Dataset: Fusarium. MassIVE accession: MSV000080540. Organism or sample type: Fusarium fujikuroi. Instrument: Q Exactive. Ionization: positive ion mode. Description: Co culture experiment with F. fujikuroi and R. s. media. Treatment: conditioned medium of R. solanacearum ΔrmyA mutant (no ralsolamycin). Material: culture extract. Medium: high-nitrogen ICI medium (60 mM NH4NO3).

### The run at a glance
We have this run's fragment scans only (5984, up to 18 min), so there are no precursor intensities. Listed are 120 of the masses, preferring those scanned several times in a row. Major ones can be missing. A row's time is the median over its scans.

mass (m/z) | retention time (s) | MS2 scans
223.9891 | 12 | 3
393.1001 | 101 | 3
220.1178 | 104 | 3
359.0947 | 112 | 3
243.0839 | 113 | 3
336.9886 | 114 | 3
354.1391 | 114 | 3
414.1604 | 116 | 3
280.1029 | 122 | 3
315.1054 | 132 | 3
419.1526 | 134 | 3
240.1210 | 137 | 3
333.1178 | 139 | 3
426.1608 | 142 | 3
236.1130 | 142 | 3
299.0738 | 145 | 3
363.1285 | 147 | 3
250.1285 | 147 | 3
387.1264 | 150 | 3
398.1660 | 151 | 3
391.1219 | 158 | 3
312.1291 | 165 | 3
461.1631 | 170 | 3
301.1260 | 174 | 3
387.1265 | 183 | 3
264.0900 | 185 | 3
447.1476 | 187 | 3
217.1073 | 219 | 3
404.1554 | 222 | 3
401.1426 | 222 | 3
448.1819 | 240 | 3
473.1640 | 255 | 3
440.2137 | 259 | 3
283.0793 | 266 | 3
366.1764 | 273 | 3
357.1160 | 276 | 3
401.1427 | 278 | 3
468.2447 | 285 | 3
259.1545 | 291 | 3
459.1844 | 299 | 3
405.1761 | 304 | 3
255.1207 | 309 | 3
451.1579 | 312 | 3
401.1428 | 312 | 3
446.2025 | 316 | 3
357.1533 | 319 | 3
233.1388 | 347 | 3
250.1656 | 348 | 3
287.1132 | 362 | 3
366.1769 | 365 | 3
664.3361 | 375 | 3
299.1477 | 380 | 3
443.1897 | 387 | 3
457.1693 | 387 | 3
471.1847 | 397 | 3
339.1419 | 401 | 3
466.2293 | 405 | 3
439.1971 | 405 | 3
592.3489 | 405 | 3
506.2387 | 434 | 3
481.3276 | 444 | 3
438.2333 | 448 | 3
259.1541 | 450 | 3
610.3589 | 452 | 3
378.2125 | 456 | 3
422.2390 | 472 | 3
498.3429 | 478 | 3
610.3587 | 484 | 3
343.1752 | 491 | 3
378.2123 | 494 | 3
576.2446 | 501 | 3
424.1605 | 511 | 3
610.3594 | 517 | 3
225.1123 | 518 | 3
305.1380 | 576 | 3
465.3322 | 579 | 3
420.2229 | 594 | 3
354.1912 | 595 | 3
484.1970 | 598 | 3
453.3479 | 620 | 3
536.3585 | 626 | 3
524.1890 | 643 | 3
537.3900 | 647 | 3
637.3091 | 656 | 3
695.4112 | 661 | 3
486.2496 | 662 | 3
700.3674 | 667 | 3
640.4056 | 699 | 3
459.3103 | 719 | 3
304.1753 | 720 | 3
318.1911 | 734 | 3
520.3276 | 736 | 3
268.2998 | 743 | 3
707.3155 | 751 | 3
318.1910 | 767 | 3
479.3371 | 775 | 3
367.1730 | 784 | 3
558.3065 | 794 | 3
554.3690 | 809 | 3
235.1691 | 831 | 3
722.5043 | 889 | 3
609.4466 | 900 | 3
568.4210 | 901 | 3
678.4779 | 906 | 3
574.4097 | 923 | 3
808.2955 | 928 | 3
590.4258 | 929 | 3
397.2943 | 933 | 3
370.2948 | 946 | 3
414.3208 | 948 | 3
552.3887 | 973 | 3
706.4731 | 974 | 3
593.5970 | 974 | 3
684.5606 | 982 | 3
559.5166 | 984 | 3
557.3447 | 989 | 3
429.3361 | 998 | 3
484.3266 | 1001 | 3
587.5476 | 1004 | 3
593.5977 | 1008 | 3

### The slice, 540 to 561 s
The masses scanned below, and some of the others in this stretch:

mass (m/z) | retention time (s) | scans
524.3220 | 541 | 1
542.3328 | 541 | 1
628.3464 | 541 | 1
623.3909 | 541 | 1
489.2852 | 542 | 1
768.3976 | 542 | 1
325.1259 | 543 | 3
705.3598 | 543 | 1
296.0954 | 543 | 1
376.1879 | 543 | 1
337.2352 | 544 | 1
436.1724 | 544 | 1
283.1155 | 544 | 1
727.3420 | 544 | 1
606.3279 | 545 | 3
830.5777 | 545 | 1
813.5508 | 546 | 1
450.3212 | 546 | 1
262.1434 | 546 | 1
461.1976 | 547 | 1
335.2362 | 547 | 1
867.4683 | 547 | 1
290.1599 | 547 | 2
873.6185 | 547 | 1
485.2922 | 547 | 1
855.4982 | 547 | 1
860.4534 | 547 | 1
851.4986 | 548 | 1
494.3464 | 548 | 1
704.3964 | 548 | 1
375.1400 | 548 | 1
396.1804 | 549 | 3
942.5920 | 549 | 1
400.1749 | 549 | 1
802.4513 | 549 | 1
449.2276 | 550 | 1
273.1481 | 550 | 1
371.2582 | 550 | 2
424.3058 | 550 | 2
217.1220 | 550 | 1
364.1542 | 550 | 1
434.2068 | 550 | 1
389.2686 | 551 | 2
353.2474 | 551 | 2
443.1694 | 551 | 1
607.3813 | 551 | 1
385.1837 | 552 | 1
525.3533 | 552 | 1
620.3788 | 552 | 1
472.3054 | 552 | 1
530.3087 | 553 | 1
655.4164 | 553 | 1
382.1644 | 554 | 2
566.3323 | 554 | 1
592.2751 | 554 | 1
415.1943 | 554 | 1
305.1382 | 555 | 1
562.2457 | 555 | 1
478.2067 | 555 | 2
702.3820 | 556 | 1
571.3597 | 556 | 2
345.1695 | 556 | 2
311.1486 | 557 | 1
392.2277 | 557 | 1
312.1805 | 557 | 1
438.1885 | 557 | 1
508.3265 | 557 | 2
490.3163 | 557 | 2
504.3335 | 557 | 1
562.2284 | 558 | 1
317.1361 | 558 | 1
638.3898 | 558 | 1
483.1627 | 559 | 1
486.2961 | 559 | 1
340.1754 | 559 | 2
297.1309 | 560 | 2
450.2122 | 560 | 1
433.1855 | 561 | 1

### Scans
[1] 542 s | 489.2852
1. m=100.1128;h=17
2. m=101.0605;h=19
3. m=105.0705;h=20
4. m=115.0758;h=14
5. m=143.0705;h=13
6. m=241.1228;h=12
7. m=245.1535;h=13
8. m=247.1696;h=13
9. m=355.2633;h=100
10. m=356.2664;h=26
Tentative composition C28H41O7+. Class: Steroids and steroid derivatives.
Peaks: 355.2633 C24H35O2+; 247.1696 C16H23O2+; 245.1535 C16H21O2+; 241.1228 C16H17O2+; 115.0758 C6H11O2+; 105.0705 C8H9+; 101.0605 C5H9O2+

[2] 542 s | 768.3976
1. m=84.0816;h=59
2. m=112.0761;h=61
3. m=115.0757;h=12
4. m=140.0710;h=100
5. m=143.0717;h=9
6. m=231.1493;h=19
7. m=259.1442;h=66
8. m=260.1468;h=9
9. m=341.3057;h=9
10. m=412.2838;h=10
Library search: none. Formula: undetermined. Small ions: 84.0816 C5H10N+.

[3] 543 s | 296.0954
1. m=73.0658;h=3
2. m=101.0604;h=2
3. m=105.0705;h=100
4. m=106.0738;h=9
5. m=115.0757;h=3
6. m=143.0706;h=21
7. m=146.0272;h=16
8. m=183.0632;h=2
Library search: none. Tentative formulas, best first: C14H18NO4S+ 0.51. The first would be C14H17NO4S as [M+H]+. If C14H18NO4S+: peaks explained: 146.0272 C5H8NO2S+, 105.0705 C8H9+.

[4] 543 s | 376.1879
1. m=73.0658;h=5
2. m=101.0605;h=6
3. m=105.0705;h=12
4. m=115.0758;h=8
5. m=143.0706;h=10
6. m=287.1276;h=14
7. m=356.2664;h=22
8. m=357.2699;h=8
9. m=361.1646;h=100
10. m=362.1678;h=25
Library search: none. Formula: undetermined. Small ions: 105.0705 C8H9+, 101.0605 C5H9O2+.

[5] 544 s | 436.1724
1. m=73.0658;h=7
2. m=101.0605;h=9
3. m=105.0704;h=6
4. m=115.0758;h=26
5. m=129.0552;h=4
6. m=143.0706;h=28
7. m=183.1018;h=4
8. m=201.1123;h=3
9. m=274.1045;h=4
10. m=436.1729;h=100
Ion C23H27NNaO6+, likely [M+Na]+ of C23H27NO6; structure open. Another ion of the same compound would help confirm this.
Peaks: 436.1729 precursor; 274.1045 C13H17NNaO4+; 201.1123 C10H17O4+; 183.1018 C10H15O3+; 129.0552 C6H9O3+; 115.0758 C6H11O2+; 105.0704 C8H9+; 101.0605 C5H9O2+; 73.0658 C4H9O+

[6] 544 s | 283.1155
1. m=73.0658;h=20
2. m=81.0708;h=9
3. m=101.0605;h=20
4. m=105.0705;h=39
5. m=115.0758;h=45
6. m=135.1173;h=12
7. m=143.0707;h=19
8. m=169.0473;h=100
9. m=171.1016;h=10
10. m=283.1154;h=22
Tentative composition C14H19O6+. The call may need more than this one scan.
Peaks: 283.1154 precursor; 171.1016 C9H15O3+; 135.1173 C10H15+; 115.0758 C6H11O2+; 105.0705 C8H9+; 101.0605 C5H9O2+; 81.0708 C6H9+; 73.0658 C4H9O+

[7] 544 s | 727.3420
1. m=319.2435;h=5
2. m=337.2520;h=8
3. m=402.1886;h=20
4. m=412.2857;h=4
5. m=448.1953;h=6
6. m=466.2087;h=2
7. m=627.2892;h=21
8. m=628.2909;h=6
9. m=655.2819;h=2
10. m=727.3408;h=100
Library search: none. Formula: undetermined.

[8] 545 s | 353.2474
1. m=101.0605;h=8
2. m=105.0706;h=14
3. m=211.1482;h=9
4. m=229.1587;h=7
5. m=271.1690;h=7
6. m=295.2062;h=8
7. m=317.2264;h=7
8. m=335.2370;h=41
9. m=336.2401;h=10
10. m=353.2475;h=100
The ion is C24H33O2+. May be an in-source fragment.
Peaks: 353.2475 precursor; 335.2370 C24H31O+ (H2O lost); 317.2264 C24H29+ (2 H2O lost); 295.2062 C21H27O+ (C3H6O lost); 271.1690 C18H23O2+ (C6H10 lost); 229.1587 C16H21O+; 211.1482 C16H19+; 105.0706 C8H9+; 101.0605 C5H9O2+

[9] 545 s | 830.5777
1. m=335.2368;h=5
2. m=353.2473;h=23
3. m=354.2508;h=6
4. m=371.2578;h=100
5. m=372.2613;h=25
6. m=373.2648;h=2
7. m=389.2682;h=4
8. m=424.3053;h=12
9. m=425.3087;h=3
[2M+NH4]+ of C24H38O5; probably 3-Dehydrocholic acid, CC(CCC(=O)O)C1CCC2C3C(O)CC4CC(=O)CCC4(C)C3CC(O)C12C or a near isomer. Class: Steroids and steroid derivatives. Another ion of the same compound would help confirm this.
Peaks: 389.2682 C24H37O4+; 371.2578 C24H35O3+; 353.2473 C24H33O2+; 335.2368 C24H31O+

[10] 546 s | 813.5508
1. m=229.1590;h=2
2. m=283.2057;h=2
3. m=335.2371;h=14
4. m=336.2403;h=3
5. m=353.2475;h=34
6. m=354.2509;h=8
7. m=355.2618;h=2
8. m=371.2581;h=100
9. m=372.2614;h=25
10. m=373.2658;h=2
Comes out with scan 9, and the two masses fit one molecule, C24H38O5, as [2M+NH4]+ there and [2M+H]+ here. So this ion is probably C48H77O10+.
Peaks: 371.2581 C24H35O3+; 353.2475 C24H33O2+; 335.2371 C24H31O+

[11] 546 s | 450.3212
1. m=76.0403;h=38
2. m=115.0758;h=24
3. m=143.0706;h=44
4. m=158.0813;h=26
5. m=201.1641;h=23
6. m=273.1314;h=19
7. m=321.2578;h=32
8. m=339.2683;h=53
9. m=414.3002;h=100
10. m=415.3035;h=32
Formula C26H43NO5, ion [M+H]+. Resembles Glycoursodeoxycholic acid (CC(CCC(=O)NCC(=O)O)C1CCC2C3C(O)CC4CC(O)CCC4(C)C3CCC12C) but not peak for peak; possibly an isomer. The isomer glycodeoxycholic acid (CC(CCC(=O)NCC(=O)O)C1CCC2C3CCC4CC(O)CCC4(C)C3CC(O)C12C) fits about as well. Class: Lipids and lipid-like molecules > Steroids and steroid derivatives.
Peaks: 414.3002 C26H40NO3+ (2 H2O lost); 339.2683 C24H35O+; 321.2578 C24H33+; 201.1641 C15H21+; 158.0813 C7H12NO3+; 76.0403 C2H6NO2+

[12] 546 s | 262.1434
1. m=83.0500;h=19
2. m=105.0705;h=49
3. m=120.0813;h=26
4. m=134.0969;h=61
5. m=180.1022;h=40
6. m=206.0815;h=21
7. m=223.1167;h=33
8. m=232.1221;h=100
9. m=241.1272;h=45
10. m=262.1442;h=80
Tentative composition C15H20NO3+.
Peaks: 262.1442 precursor; 206.0815 C11H12NO3+ (C4H8 lost); 180.1022 C10H14NO2+ (C5H6O lost); 134.0969 C9H12N+; 120.0813 C8H10N+; 105.0705 C8H9+; 83.0500 C5H7O+

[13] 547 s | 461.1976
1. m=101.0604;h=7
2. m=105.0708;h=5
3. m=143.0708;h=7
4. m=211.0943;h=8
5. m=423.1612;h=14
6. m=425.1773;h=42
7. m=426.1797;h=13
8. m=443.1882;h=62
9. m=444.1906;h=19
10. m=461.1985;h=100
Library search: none. Formula: undetermined. Losses from the precursor: H2O to 443.1882, 2 H2O to 425.1773. Small ions: 105.0708 C8H9+, 101.0604 C5H9O2+.

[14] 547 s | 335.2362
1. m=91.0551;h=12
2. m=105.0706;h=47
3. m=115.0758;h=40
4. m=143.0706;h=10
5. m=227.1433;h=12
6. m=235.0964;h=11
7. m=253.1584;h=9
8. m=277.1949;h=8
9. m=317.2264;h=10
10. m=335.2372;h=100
The ion is C24H31O+. Another ion of the same compound would help confirm this.
Peaks: 335.2372 precursor; 317.2264 C24H29+ (H2O lost); 277.1949 C21H25+ (C3H6O lost); 253.1584 C18H21O+ (C6H10 lost); 227.1433 C16H19O+; 105.0706 C8H9+; 91.0551 C7H7+

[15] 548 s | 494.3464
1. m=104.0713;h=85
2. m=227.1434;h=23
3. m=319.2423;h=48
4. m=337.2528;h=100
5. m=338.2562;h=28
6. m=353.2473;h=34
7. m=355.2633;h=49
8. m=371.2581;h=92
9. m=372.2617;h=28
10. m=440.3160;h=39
The ion is C28H48NO6+. Some main peaks are unassigned, so the spectrum may be mixed.

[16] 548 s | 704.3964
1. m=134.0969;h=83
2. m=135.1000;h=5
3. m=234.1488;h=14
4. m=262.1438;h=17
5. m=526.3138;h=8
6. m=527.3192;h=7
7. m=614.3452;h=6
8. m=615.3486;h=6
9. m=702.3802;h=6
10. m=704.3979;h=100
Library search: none. Tentative formulas, best first: C45H54NO6+ 0.08. Small ions: 134.0969 C9H12N+.

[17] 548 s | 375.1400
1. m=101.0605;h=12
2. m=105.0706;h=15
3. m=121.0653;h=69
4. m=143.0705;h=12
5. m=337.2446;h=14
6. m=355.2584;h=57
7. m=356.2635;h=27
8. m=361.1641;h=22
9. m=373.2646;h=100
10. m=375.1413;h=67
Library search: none. Formula: undetermined. Small ions: 105.0706 C8H9+, 101.0605 C5H9O2+.

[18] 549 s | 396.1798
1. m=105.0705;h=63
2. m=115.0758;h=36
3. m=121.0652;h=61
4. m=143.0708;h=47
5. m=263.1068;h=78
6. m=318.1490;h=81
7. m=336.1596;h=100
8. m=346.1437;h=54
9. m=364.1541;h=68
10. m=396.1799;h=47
Ion C23H26NO5+, likely [M+H]+ of C23H25NO5; structure open.
Peaks: 396.1799 precursor; 364.1541 C22H22NO4+ (CH4O lost); 346.1437 C22H20NO3+; 336.1596 C21H22NO3+ (C2H4O2 lost); 318.1490 C21H20NO2+ (C2H6O3 lost); 263.1068 C18H15O2+; 121.0652 C8H9O+; 115.0758 C6H11O2+; 105.0705 C8H9+

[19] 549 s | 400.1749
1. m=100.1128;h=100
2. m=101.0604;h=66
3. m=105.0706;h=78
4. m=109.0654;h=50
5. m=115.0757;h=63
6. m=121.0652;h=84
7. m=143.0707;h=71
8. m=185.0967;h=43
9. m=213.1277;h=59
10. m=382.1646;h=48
Ion C22H26NO6+, likely [M+H]+ of C22H25NO6; structure open.
Peaks: 382.1646 C22H24NO5+ (H2O lost); 213.1277 C15H17O+; 185.0967 C13H13O+; 121.0652 C8H9O+; 115.0757 C6H11O2+; 109.0654 C7H9O+; 105.0706 C8H9+; 101.0604 C5H9O2+; 100.1128 C6H14N+

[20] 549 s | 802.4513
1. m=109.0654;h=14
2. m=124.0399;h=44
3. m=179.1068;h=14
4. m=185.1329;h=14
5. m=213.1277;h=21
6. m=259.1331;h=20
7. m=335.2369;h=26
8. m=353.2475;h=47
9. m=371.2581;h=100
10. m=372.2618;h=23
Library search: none. Formula: undetermined.

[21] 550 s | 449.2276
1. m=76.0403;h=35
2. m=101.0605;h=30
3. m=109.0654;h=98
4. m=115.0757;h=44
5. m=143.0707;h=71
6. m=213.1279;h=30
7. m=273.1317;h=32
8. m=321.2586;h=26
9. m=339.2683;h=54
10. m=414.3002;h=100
Tentative composition C23H33N2O7+.
Peaks: 213.1279 C15H17O+; 115.0757 C6H11O2+; 109.0654 C7H9O+; 101.0605 C5H9O2+; 76.0403 C2H6NO2+

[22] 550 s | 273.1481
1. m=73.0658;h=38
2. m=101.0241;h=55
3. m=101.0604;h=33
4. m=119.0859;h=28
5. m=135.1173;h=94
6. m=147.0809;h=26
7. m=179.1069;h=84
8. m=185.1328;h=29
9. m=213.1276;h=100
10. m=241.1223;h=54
Ion C17H21O3+, likely [M+H]+ of C17H20O3; structure open.
Peaks: 241.1223 C16H17O2+ (CH4O lost); 213.1276 C15H17O+ (C2H4O2 lost); 185.1328 C14H17+ (C3H4O3 lost); 179.1069 C11H15O2+ (C6H6O lost); 147.0809 C10H11O+; 135.1173 C10H15+; 119.0859 C9H11+; 101.0604 C5H9O2+; 101.0241 C4H5O3+; 73.0658 C4H9O+

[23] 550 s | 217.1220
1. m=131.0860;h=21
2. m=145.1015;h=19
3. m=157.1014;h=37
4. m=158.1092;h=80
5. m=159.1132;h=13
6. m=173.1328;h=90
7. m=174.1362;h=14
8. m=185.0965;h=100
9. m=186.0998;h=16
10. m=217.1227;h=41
The ion is C14H17O2+.
Peaks: 217.1227 precursor; 185.0965 C13H13O+ (CH4O lost); 173.1328 C13H17+ (CO2 lost); 158.1092 C12H14+•; 157.1014 C12H13+ (C2H4O2 lost); 145.1015 C11H13+ (C3H4O2 lost); 131.0860 C10H11+ (C4H6O2 lost)

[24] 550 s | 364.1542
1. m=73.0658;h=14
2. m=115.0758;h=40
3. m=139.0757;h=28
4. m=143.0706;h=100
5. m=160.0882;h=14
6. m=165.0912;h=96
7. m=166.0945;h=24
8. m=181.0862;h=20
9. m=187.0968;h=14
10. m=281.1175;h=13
The ion is C22H22NO4+. A better scan would help confirm this.
Peaks: 281.1175 C18H17O3+ (C4H5NO lost); 187.0968 C9H15O4+; 181.0862 C10H13O3+; 165.0912 C10H13O2+; 160.0882 C11H12O+•; 139.0757 C8H11O2+; 115.0758 C6H11O2+; 73.0658 C4H9O+

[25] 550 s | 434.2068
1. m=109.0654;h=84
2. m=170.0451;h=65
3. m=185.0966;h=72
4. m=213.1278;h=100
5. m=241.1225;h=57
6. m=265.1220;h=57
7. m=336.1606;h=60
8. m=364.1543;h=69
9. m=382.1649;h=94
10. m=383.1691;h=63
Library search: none. Formula: undetermined.

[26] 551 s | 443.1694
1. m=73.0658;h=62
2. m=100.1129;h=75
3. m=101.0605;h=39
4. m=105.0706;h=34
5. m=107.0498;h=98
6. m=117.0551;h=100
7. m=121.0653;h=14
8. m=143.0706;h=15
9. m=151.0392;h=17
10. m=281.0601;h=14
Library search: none. Formula: undetermined. Small ions: 117.0551 C5H9O3+, 107.0498 C7H7O+, 105.0706 C8H9+, 101.0605 C5H9O2+, 100.1129 C6H14N+, 73.0658 C4H9O+.

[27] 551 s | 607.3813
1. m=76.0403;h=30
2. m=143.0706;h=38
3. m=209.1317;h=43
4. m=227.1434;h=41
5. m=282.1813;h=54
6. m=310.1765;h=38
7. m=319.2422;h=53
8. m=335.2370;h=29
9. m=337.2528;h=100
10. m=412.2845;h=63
Ion C30H51N6O7+, likely [M+H]+ of C30H50N6O7; structure open.
Ranked candidates for C30H50N6O7 [M+H]+: 11% fusahexin, CC(C)CC1NC(=O)C(C)NC(=O)C(CC(C)C)NC(=O)C(CC(C)C)NC(=O)C2CCC3OC(C)C(NC1=O)C(=O)N32; 89% other
Peaks: 337.2528 C24H33O+; 319.2422 C24H31+; 310.1765 C15H24N3O4+; 282.1813 C14H24N3O3+; 227.1434 C16H19O+; 76.0403 C2H6NO2+

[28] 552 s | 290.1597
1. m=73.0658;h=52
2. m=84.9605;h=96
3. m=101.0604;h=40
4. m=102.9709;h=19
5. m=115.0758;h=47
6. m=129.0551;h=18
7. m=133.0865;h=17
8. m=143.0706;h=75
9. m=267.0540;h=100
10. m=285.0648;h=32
Ion C13H24NO6+, likely [M+NH4]+ of C13H20O6; structure open. A better scan would help confirm this.
Peaks: 133.0865 C6H13O3+; 129.0551 C6H9O3+; 115.0758 C6H11O2+; 101.0604 C5H9O2+; 73.0658 C4H9O+

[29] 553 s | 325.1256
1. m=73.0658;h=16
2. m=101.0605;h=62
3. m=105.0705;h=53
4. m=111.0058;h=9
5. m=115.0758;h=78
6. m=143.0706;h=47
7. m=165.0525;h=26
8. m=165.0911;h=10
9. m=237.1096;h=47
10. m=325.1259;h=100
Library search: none. Formula: undetermined. Small ions: 105.0705 C8H9+, 101.0605 C5H9O2+, 73.0658 C4H9O+.

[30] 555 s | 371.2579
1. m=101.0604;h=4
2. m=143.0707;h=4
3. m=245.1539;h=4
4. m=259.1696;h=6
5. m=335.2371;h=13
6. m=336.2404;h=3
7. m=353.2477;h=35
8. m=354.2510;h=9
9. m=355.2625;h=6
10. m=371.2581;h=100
The ion is C24H35O3+. Class: Steroids and steroid derivatives. May be an in-source fragment.
Peaks: 371.2581 precursor; 353.2477 C24H33O2+ (H2O lost); 335.2371 C24H31O+ (2 H2O lost); 259.1696 C17H23O2+; 245.1539 C16H21O2+; 101.0604 C5H9O2+

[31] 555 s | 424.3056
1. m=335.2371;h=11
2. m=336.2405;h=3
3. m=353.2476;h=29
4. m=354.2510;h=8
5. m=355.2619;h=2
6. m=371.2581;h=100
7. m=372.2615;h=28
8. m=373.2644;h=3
Appears at about the same time as scan 9, and together they fit one molecule, C24H38O5, as [2M+NH4]+ there and [M+NH4]+ here. [M+NH4]+ of C24H38O5; probably 3-Dehydrocholic acid, CC(CCC(=O)O)C1CCC2C3C(O)CC4CC(=O)CCC4(C)C3CC(O)C12C or a near isomer. Class: Steroids and steroid derivatives.
Ranked candidates for C24H38O5 [M+NH4]+: 31% 3-Dehydrocholic acid, CC(CCC(=O)O)C1CCC2C3C(O)CC4CC(=O)CCC4(C)C3CC(O)C12C; 69% other
Peaks: 371.2581 C24H35O3+ (2 H2O + NH3 lost); 353.2476 C24H33O2+; 335.2371 C24H31O+

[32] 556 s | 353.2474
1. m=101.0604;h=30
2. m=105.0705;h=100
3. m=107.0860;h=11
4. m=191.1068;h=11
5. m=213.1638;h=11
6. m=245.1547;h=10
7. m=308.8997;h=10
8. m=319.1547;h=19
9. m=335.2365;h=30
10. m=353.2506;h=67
The ion is C24H33O2+. May be an in-source fragment.
Peaks: 353.2506 precursor; 335.2365 C24H31O+ (H2O lost); 245.1547 C16H21O2+; 213.1638 C16H21+; 191.1068 C12H15O2+; 107.0860 C8H11+; 105.0705 C8H9+; 101.0604 C5H9O2+

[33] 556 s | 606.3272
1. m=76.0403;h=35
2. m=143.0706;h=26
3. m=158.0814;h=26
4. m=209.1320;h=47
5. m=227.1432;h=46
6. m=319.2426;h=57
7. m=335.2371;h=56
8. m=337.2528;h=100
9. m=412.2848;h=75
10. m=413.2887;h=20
Tentative composition C32H48NO10+.
Peaks: 412.2848 C26H38NO3+; 337.2528 C24H33O+; 335.2371 C24H31O+; 319.2426 C24H31+; 227.1432 C16H19O+; 209.1320 C16H17+; 158.0814 C7H12NO3+; 76.0403 C2H6NO2+

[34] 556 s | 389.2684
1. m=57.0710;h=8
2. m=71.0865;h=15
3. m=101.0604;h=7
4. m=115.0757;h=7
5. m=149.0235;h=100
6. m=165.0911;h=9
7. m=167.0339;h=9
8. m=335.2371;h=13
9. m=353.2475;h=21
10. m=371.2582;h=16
The ion is C24H37O4+.
Peaks: 371.2582 C24H35O3+ (H2O lost); 353.2475 C24H33O2+ (2 H2O lost); 335.2371 C24H31O+ (3 H2O lost); 167.0339 C8H7O4+; 165.0911 C10H13O2+; 149.0235 C8H5O3+; 115.0757 C6H11O2+; 101.0604 C5H9O2+; 71.0865 C5H11+; 57.0710 C4H9+

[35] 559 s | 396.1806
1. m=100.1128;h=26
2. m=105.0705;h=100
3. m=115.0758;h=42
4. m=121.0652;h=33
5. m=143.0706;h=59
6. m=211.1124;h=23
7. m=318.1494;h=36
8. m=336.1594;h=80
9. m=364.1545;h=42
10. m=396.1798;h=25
The ion is C23H26NO5+.
Peaks: 396.1798 precursor; 364.1545 C22H22NO4+ (CH4O lost); 336.1594 C21H22NO3+ (C2H4O2 lost); 318.1494 C21H20NO2+ (C2H6O3 lost); 211.1124 C15H15O+; 121.0652 C8H9O+; 115.0758 C6H11O2+; 105.0705 C8H9+; 100.1128 C6H14N+

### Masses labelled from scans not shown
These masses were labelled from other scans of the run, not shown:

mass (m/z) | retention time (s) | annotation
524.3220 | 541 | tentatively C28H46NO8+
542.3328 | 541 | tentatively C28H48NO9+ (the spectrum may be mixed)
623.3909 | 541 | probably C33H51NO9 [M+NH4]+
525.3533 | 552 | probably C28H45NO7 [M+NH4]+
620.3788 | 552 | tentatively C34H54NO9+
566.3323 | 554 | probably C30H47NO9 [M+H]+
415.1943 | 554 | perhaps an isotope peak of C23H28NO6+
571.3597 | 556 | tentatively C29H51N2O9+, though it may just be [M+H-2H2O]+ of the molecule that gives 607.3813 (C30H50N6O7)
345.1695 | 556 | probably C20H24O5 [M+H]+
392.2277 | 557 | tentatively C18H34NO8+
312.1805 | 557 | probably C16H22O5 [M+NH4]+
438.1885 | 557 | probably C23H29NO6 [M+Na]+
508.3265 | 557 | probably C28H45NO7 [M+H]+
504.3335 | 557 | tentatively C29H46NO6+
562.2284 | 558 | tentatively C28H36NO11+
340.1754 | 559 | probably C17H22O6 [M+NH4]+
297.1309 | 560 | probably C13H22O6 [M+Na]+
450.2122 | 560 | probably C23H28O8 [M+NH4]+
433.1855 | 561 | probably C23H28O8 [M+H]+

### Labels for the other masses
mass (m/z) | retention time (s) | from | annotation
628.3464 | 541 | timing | probably [M+Na]+ of the molecule that gives 623.3909 (C33H51NO9)
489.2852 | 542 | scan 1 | tentatively C28H41O7+
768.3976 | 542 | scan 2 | no label
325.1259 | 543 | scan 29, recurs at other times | no label (perhaps background, or a peak's tail)
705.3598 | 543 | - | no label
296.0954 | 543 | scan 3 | no label
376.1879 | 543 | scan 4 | no label
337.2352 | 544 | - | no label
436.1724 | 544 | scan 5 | probably C23H27NO6 [M+Na]+
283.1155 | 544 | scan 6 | tentatively C14H19O6+
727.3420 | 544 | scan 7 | no label
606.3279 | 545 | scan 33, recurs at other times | tentatively C32H48NO10+ (perhaps background, or a peak's tail)
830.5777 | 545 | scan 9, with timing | probably [2M+NH4]+ of the molecule that gives 424.3058 (likely 3-Dehydrocholic acid or an isomer)
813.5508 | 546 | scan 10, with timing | probably [2M+H]+ of the molecule that gives 424.3058 (likely 3-Dehydrocholic acid or an isomer)
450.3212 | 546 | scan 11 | tentatively Glycoursodeoxycholic acid or an isomer, C26H43NO5 [M+H]+
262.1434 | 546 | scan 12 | tentatively C15H20NO3+
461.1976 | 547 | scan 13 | no label
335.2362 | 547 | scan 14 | probably C24H31O+
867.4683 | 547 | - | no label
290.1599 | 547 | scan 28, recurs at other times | probably C13H20O6 [M+NH4]+ (perhaps background, or a peak's tail)
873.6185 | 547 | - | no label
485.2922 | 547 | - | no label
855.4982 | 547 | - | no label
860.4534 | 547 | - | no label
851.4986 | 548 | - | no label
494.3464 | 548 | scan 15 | probably C28H48NO6+ (the spectrum may be mixed)
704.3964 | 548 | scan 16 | no label
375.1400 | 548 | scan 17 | no label
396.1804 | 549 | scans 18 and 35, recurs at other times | probably C23H25NO5 [M+H]+ (perhaps background, or a peak's tail)
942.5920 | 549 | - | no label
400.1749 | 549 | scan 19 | probably C22H25NO6 [M+H]+
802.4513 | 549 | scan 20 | no label
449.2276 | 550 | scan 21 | tentatively C23H33N2O7+
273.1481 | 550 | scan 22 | probably C17H20O3 [M+H]+
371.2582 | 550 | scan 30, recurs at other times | C24H35O3+ (perhaps background, or a peak's tail)
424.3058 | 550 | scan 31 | likely 3-Dehydrocholic acid or an isomer, C24H38O5 [M+NH4]+
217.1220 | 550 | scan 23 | C14H17O2+
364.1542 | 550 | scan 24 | probably C22H22NO4+
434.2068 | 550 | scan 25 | no label
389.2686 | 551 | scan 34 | C24H37O4+
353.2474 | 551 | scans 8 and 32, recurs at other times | C24H33O2+ (perhaps background, or a peak's tail)
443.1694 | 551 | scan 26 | no label
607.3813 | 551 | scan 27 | probably C30H50N6O7 [M+H]+
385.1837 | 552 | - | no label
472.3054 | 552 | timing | probably [M+H-2H2O]+ of the molecule that gives 508.3265 (C28H45NO7)
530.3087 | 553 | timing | probably [M+Na]+ of the molecule that gives 508.3265 (C28H45NO7)
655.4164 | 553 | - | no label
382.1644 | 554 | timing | probably [M+H-H2O]+ of the molecule that gives 400.1749 (C22H25NO6)
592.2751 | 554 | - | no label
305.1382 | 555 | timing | probably [M+H-H2O]+ of the molecule that gives 340.1754 (C17H22O6)
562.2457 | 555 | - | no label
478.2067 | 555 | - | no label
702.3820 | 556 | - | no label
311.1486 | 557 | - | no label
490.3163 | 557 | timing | probably [M+H-H2O]+ of the molecule that gives 508.3265 (C28H45NO7)
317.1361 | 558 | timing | probably [M+Na]+ of the molecule that gives 312.1805 (C16H22O5)
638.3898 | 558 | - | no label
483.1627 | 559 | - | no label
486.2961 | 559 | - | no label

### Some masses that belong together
- At 541 s, 2 masses probably come from one molecule, C33H51NO9: 623.3909 [M+NH4]+ and 628.3464 [M+Na]+.
- At 549 s, 2 masses probably come from one molecule, C22H25NO6: 400.1749 [M+H]+ and 382.1644 [M+H-H2O]+.
- At 550 s, 3 masses probably come from one molecule, likely 3-Dehydrocholic acid or an isomer (C24H38O5): 424.3058 [M+NH4]+, 813.5508 [2M+H]+ and 830.5777 [2M+NH4]+.
- At 557 s, 2 masses probably come from one molecule, C16H22O5: 312.1805 [M+NH4]+ and 317.1361 [M+Na]+.
- At 557 s, 4 masses probably come from one molecule, C28H45NO7: 508.3265 [M+H]+, 530.3087 [M+Na]+, 490.3163 [M+H-H2O]+ and 472.3054 [M+H-2H2O]+.
- At 559 s, 2 masses probably come from one molecule, C17H22O6: 340.1754 [M+NH4]+ and 305.1382 [M+H-H2O]+.